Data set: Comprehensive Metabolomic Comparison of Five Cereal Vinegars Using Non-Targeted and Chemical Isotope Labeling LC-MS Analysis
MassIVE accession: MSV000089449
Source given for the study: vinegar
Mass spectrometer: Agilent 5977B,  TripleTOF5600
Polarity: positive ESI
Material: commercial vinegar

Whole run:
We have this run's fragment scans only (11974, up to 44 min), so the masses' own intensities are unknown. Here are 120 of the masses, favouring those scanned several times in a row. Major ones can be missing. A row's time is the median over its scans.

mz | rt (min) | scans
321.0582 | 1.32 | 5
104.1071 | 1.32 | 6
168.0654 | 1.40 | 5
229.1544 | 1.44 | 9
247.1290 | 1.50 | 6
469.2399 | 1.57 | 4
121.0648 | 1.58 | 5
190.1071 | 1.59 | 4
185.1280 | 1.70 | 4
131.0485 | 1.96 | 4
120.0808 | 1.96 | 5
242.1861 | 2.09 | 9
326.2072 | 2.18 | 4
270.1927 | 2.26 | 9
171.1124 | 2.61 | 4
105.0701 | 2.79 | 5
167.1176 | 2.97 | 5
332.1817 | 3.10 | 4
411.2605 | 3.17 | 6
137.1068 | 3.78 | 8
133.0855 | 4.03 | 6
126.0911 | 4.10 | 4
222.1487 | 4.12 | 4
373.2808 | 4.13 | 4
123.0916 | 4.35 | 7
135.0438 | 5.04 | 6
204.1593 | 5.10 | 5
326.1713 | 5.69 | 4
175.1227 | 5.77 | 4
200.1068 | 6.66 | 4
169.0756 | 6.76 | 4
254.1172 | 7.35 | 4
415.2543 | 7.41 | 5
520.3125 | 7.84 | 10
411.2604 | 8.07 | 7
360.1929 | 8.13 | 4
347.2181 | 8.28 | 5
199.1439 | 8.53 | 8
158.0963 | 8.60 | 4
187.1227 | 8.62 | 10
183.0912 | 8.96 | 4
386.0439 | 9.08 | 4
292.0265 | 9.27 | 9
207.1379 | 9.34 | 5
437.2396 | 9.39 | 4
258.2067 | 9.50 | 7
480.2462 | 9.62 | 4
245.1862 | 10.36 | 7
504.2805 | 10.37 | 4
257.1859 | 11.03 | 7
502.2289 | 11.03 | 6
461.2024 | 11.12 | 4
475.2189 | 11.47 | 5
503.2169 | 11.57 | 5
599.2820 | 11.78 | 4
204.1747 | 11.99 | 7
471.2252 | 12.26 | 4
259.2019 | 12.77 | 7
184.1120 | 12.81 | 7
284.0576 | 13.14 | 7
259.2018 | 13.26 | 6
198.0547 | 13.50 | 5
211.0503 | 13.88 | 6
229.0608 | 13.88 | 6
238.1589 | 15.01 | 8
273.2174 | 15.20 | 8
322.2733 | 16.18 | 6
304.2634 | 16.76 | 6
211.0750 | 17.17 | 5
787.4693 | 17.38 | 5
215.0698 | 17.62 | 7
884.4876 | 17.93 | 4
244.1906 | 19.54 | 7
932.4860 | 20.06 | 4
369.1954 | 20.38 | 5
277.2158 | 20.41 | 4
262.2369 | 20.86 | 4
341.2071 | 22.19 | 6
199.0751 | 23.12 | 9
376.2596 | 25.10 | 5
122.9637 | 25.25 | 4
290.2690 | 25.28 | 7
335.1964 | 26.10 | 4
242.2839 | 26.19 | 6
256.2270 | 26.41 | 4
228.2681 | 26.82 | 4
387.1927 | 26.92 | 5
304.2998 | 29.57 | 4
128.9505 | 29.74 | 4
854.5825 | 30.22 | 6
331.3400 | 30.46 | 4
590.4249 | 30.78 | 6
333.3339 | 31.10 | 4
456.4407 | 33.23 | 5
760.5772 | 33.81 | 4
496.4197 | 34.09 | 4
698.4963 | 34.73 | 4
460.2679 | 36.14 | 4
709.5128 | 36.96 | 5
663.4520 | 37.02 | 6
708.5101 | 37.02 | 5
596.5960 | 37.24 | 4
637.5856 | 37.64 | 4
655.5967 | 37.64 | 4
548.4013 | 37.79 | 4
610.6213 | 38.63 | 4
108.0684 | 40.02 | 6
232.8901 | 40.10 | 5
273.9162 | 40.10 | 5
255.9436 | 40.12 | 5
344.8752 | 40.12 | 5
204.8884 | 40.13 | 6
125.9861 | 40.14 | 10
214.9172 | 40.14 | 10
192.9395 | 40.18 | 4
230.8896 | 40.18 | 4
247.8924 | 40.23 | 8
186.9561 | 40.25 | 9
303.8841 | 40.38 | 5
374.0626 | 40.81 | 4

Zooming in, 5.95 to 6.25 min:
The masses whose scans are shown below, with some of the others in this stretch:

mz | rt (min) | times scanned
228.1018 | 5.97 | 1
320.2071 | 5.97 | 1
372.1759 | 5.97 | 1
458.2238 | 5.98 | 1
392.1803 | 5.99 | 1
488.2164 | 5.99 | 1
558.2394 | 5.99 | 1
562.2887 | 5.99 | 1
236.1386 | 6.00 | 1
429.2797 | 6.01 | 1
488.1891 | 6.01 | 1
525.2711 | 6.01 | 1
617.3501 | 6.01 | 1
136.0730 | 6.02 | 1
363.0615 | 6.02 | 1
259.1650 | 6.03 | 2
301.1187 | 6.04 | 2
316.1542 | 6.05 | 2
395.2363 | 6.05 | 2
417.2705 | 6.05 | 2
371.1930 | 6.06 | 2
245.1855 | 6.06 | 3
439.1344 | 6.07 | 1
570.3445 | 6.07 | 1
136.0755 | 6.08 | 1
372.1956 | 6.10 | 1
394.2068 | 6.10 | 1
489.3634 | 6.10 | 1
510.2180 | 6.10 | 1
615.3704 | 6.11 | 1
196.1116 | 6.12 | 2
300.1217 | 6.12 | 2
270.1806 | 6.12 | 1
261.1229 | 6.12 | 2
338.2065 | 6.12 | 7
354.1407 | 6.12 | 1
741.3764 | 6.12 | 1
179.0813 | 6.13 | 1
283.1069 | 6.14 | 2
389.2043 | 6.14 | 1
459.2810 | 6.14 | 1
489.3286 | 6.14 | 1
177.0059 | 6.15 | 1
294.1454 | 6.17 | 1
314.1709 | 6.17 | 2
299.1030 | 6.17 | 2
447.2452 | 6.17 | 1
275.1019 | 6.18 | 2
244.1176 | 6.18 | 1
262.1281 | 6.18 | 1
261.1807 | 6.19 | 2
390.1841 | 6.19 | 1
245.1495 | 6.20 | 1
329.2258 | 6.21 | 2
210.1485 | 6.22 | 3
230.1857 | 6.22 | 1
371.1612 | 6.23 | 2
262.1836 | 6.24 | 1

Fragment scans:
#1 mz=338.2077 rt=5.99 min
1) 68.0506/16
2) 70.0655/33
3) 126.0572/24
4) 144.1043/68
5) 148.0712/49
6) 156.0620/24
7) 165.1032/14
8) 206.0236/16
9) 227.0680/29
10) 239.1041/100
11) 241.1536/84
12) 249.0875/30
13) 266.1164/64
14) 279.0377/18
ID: C17H28N3O4+; most likely C17H27N3O4 as [M+H]+. No structure assigned. A better scan would help confirm this.
Peak assignments: 68.0506 C4H6N+; 70.0655 C4H8N+; 148.0712 C4H10N3O3+; 165.1032 C9H13N2O+; 239.1041 C11H15N2O4+ loss of C6H13N; 241.1536 C12H21N2O3+ loss of C5H7NO
Chance of each structure for C17H27N3O4 [M+H]+: CCOC(=O)C1CCCN1C(=O)C1CCCN1C(=O)C1CCCN1 (in silico): 0.12; none of these: 0.88

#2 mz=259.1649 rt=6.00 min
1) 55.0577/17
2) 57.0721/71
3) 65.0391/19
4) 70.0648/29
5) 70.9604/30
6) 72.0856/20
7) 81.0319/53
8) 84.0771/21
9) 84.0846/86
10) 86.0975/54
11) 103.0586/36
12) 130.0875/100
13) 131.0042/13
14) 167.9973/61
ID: Tentative composition C12H23N2O4+.

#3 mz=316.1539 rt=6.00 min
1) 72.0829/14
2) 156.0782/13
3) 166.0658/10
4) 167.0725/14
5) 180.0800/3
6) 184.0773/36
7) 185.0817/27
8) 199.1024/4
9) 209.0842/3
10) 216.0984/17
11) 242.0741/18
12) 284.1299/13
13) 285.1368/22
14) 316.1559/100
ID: Mass differences fit CH4O to 284.1299. Tentative formulas, best first: C18H22NO4+ 0.88. If C18H22NO4+: fragment formulas: 284.1299 C17H18NO3+, 185.0817 C9H13O4+, 184.0773 C12H10NO+, 180.0800 C13H10N+, 166.0658 C12H8N+.

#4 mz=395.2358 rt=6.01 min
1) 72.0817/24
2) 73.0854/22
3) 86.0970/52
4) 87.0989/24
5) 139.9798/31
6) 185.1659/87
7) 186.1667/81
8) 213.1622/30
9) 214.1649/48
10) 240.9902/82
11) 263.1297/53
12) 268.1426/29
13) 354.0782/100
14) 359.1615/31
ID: Small ions: 86.0970 C5H12N+, 72.0817 C4H10N+. Possible markers: 86.0970 (leucine or isoleucine immonium).

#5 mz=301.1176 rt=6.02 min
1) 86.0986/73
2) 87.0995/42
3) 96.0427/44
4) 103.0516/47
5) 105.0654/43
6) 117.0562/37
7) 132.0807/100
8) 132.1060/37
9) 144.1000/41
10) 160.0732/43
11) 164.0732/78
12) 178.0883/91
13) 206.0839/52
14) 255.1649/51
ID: Small ions: 132.0807 C9H10N+, 105.0654 C3H9N2O2+.

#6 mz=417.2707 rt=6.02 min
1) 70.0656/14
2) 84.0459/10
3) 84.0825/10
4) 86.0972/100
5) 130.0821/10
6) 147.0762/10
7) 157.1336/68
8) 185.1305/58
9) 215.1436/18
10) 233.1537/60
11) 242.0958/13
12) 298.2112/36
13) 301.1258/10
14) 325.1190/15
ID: Small ions: 147.0762 C5H11N2O3+, 86.0972 C5H12N+, 70.0656 C4H8N+. Possible markers: 86.0972 (leucine or isoleucine immonium).

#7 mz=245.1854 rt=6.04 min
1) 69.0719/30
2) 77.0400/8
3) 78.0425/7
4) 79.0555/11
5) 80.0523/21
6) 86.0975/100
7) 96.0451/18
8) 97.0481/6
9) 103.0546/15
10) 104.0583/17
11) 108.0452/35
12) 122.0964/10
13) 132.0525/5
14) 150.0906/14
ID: Tentative composition C12H25N2O3+. Likely class: Carboxylic acids and derivatives. Possibly formed in the source.
Peak assignments: 79.0555 C6H7+; 86.0975 C5H12N+; 96.0451 C5H6NO+; 103.0546 C8H7+; 108.0452 C6H6NO+; 122.0964 C8H12N+; 150.0906 C9H12NO+

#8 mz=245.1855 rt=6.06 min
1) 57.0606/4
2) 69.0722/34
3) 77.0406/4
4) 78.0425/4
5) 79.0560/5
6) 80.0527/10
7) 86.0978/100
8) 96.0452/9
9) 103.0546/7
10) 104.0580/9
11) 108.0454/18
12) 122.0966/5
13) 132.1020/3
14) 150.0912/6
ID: Tentative composition C12H25N2O3+. Possibly formed in the source.

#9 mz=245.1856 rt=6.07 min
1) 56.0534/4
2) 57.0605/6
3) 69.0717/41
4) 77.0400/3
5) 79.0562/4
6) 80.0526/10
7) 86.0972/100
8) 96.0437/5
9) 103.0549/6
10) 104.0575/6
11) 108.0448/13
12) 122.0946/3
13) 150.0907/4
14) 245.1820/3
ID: Tentative composition C12H25N2O3+. Possibly formed in the source.
Peak assignments: 86.0972 C5H12N+; 96.0437 C5H6NO+; 103.0549 C8H7+; 108.0448 C6H6NO+

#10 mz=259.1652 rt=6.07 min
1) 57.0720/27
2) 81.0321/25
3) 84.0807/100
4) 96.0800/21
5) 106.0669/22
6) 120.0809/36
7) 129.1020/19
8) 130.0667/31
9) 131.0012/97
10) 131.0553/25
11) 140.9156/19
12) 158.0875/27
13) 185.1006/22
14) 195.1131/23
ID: Tentative composition C12H23N2O4+.

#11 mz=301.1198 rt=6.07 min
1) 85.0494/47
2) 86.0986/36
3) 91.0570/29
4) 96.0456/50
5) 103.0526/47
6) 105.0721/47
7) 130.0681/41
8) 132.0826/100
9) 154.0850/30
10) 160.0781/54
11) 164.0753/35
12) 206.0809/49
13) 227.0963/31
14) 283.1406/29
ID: Small ions: 96.0456 C5H6NO+.

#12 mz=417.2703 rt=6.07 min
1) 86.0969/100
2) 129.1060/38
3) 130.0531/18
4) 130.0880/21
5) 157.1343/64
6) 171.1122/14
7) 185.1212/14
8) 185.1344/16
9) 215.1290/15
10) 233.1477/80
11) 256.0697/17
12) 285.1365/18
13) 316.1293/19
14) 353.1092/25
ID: Small ions: 157.1343 C8H17N2O+, 86.0969 C5H12N+. Possible markers: 86.0969 (leucine or isoleucine immonium).

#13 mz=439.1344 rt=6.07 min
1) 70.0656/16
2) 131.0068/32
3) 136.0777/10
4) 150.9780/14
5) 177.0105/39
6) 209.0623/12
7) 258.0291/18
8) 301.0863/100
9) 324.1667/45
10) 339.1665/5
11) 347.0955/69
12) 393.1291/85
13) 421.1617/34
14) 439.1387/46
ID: Mass differences fit CH2O2 to 393.1291. Small ions: 70.0656 C4H8N+. Possible markers: 70.0656 (proline immonium).

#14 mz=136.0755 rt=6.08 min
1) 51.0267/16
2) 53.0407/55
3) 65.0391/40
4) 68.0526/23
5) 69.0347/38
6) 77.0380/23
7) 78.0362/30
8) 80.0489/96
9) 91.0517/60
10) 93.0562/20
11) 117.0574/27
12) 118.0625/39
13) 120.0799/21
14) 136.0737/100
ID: Small ions: 69.0347 C4H5O+, 65.0391 C5H5+.

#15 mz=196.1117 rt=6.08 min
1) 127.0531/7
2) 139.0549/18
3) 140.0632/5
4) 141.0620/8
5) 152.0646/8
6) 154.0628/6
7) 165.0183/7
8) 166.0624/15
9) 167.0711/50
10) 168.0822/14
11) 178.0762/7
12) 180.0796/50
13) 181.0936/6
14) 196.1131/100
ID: Tentative composition C14H14N+. The call may need more than this one scan.

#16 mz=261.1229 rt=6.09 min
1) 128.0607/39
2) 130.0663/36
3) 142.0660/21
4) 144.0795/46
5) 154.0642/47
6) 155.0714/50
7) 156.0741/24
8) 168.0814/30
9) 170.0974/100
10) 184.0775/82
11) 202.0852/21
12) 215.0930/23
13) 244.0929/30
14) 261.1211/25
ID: C14H17N2O3+; most likely C14H16N2O3 as [M+H]+. No structure assigned.
Peak assignments: 130.0663 C9H8N+; 142.0660 C10H8N+; 154.0642 C11H8N+; 155.0714 C8H11O3+; 168.0814 C12H10N+ loss of C2H7NO3; 170.0974 C12H12N+ loss of C2H5NO3; 202.0852 C12H12NO2+ loss of C2H5NO; 215.0930 C13H13NO2+•; 261.1211 C14H17N2O3+ precursor

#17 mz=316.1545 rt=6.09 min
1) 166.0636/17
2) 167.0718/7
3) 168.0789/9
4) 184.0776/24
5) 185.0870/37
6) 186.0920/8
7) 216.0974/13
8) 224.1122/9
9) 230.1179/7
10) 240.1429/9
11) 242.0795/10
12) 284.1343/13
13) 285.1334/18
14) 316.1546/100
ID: Composition C18H22NO4+; not identified further. A better scan would help confirm this.

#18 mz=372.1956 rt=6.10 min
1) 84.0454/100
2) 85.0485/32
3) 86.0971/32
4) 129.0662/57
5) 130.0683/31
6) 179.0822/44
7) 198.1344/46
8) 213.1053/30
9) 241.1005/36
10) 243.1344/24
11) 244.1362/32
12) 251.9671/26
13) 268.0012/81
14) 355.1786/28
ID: Composition C16H27N4O6+; not identified further. What was isolated is the M+1 isotope of that ion.

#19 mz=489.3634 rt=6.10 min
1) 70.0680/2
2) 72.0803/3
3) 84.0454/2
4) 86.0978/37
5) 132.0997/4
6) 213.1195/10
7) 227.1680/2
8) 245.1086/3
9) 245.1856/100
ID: Composition C24H49N4O6+; not identified further. Likely class: Carboxylic acids and derivatives.
Peak assignments: 213.1195 C5H17N4O5+; 245.1856 C12H25N2O3+

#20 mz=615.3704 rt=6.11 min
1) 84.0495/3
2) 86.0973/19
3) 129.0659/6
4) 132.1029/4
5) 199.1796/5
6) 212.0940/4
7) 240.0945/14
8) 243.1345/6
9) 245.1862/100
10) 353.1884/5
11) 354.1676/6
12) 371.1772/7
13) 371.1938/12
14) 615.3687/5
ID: C28H51N6O9+; most likely C28H50N6O9 as [M+H]+. No structure assigned.
Peak assignments: 86.0973 C5H12N+; 129.0659 C5H9N2O2+; 240.0945 C5H14N5O6+; 245.1862 C12H25N2O3+; 354.1676 C16H24N3O6+; 371.1772 C12H27N4O9+; 371.1938 C16H27N4O6+; 615.3687 C28H51N6O9+ precursor
Chance of each structure for C28H50N6O9 [M+H]+: CC(C)CC(N)C(=O)NC(CCC(=O)O)C(=O)NC(CCC(N)=O)C(=O)NC(CC(C)C)C(=O)NC(CC(C)C)C(=O)O: 0.39; none of these: 0.61

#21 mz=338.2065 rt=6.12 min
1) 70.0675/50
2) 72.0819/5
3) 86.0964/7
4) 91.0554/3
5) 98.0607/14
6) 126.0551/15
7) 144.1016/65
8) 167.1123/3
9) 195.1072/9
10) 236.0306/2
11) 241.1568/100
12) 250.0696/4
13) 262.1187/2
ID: C17H28N3O4+; most likely C17H27N3O4 as [M+H]+. No structure assigned.
Peak assignments: 72.0819 C4H10N+; 86.0964 C5H12N+; 98.0607 C5H8NO+; 126.0551 C6H8NO2+; 144.1016 C7H14NO2+; 241.1568 C15H19N3+•
Chance of each structure for C17H27N3O4 [M+H]+: CCOC(=O)C1CCCN1C(=O)C1CCCN1C(=O)C1CCCN1 (in silico): 0.14; none of these: 0.86

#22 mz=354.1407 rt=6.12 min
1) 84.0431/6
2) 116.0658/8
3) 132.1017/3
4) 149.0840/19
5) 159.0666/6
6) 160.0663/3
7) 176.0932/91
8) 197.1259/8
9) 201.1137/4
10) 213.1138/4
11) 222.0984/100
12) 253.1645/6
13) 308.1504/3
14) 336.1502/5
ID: C14H20N5O6+; most likely C14H19N5O6 as [M+H]+. No structure assigned. Likely class: Purine nucleosides.
Peak assignments: 149.0840 C9H11NO+•; 222.0984 C9H12N5O2+
Chance of each structure for C14H19N5O6 [M+H]+: CCC(Nc1ncnc2c1ncn2C1OC(CO)C(O)C1O)C(=O)O (in silico): 0.17; none of these: 0.83

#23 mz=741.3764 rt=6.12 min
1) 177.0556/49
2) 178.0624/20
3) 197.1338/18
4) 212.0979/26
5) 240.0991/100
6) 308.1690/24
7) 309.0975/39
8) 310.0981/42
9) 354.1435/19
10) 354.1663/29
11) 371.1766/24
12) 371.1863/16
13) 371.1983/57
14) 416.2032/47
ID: Unknown.

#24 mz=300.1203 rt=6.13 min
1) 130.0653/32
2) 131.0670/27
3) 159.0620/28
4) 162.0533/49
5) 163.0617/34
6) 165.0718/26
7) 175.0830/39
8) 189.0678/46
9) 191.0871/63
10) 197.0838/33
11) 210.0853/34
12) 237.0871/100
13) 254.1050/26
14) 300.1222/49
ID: Tentative composition C17H18NO4+. A better scan would help confirm this. Much of the strong signal is not assigned to this ion.

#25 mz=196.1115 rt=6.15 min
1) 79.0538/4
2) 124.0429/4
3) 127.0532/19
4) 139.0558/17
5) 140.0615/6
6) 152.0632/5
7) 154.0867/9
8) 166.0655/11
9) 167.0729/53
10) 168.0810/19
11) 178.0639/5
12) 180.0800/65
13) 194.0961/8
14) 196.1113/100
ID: Tentative composition C14H14N+. The call may need more than this one scan.
Peak assignments: 79.0538 C6H7+; 166.0655 C12H8N+ loss of C2H6; 167.0729 C12H9N+•; 168.0810 C12H10N+ loss of C2H4; 180.0800 C13H10N+ loss of CH4; 196.1113 C14H14N+ precursor

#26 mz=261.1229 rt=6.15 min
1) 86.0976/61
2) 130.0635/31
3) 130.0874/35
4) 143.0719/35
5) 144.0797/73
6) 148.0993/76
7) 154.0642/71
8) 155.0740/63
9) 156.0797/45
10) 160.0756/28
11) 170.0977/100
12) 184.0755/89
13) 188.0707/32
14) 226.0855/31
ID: Level 4: C14H16N2O3 | [M+H]+.
Peak assignments: 86.0976 C5H12N+; 130.0874 C6H12NO2+; 148.0993 C9H12N2+•; 154.0642 C11H8N+; 155.0740 C11H9N+•; 160.0756 C10H10NO+; 170.0977 C12H12N+ loss of C2H5NO3; 184.0755 C12H10NO+ loss of C2H7NO2; 188.0707 C11H10NO2+ loss of C3H7NO; 226.0855 C14H12NO2+ loss of H2O + NH3

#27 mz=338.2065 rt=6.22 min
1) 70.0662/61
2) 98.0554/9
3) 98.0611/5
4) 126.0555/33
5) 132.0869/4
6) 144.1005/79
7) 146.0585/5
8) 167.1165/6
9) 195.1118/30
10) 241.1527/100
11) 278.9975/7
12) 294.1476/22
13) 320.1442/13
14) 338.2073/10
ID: Tentative composition C17H28N3O4+. The call may need more than this one scan.

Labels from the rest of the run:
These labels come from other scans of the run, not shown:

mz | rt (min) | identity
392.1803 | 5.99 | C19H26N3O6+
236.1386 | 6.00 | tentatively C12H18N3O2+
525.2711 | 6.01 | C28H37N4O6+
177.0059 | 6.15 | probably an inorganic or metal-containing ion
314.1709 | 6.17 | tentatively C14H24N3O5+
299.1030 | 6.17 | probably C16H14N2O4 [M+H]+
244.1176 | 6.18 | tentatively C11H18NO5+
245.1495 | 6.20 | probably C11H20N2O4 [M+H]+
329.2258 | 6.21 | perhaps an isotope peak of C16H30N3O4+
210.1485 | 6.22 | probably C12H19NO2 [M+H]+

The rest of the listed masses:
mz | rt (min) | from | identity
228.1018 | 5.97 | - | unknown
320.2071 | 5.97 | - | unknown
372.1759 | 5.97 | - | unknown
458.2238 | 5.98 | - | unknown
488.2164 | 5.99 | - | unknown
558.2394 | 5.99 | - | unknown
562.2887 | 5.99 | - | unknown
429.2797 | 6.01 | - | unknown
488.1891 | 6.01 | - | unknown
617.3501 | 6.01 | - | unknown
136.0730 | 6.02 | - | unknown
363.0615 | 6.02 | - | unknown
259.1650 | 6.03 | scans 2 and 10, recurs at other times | tentatively C12H23N2O4+ (perhaps background, or a peak's tail)
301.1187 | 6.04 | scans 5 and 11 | unknown
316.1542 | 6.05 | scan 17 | probably C18H22NO4+
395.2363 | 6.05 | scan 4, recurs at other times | unknown (perhaps background, or a peak's tail)
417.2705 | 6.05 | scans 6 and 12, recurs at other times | unknown (perhaps background, or a peak's tail)
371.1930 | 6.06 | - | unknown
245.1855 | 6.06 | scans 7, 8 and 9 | tentatively C12H25N2O3+
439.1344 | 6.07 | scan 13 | unknown
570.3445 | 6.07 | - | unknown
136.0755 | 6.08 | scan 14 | unknown
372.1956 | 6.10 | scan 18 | perhaps an isotope peak of C16H27N4O6+
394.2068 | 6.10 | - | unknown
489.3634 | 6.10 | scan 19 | C24H49N4O6+
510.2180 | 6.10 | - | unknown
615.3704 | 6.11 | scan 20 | probably C28H50N6O9 [M+H]+
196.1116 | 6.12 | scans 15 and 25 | tentatively C14H14N+
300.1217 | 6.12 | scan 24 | tentatively C17H18NO4+ (the spectrum may be mixed)
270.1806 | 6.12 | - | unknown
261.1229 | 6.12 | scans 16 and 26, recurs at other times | probably C14H16N2O3 [M+H]+ (perhaps background, or a peak's tail)
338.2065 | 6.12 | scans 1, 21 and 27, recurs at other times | probably C17H27N3O4 [M+H]+ (perhaps background, or a peak's tail)
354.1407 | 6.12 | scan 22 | probably C14H19N5O6 [M+H]+
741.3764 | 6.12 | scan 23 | unknown
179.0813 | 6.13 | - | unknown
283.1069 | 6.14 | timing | probably [M+K]+ of the molecule that gives 245.1495 (C11H20N2O4)
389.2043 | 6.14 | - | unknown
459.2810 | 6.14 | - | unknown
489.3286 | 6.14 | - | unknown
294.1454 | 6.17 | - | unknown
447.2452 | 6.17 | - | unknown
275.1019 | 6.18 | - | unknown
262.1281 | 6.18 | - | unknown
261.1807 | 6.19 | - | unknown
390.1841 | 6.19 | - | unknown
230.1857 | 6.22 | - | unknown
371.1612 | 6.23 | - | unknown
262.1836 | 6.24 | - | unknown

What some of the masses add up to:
- At 6.20 min, 2 masses probably come from one molecule, C11H20N2O4: 245.1495 [M+H]+ and 283.1069 [M+K]+.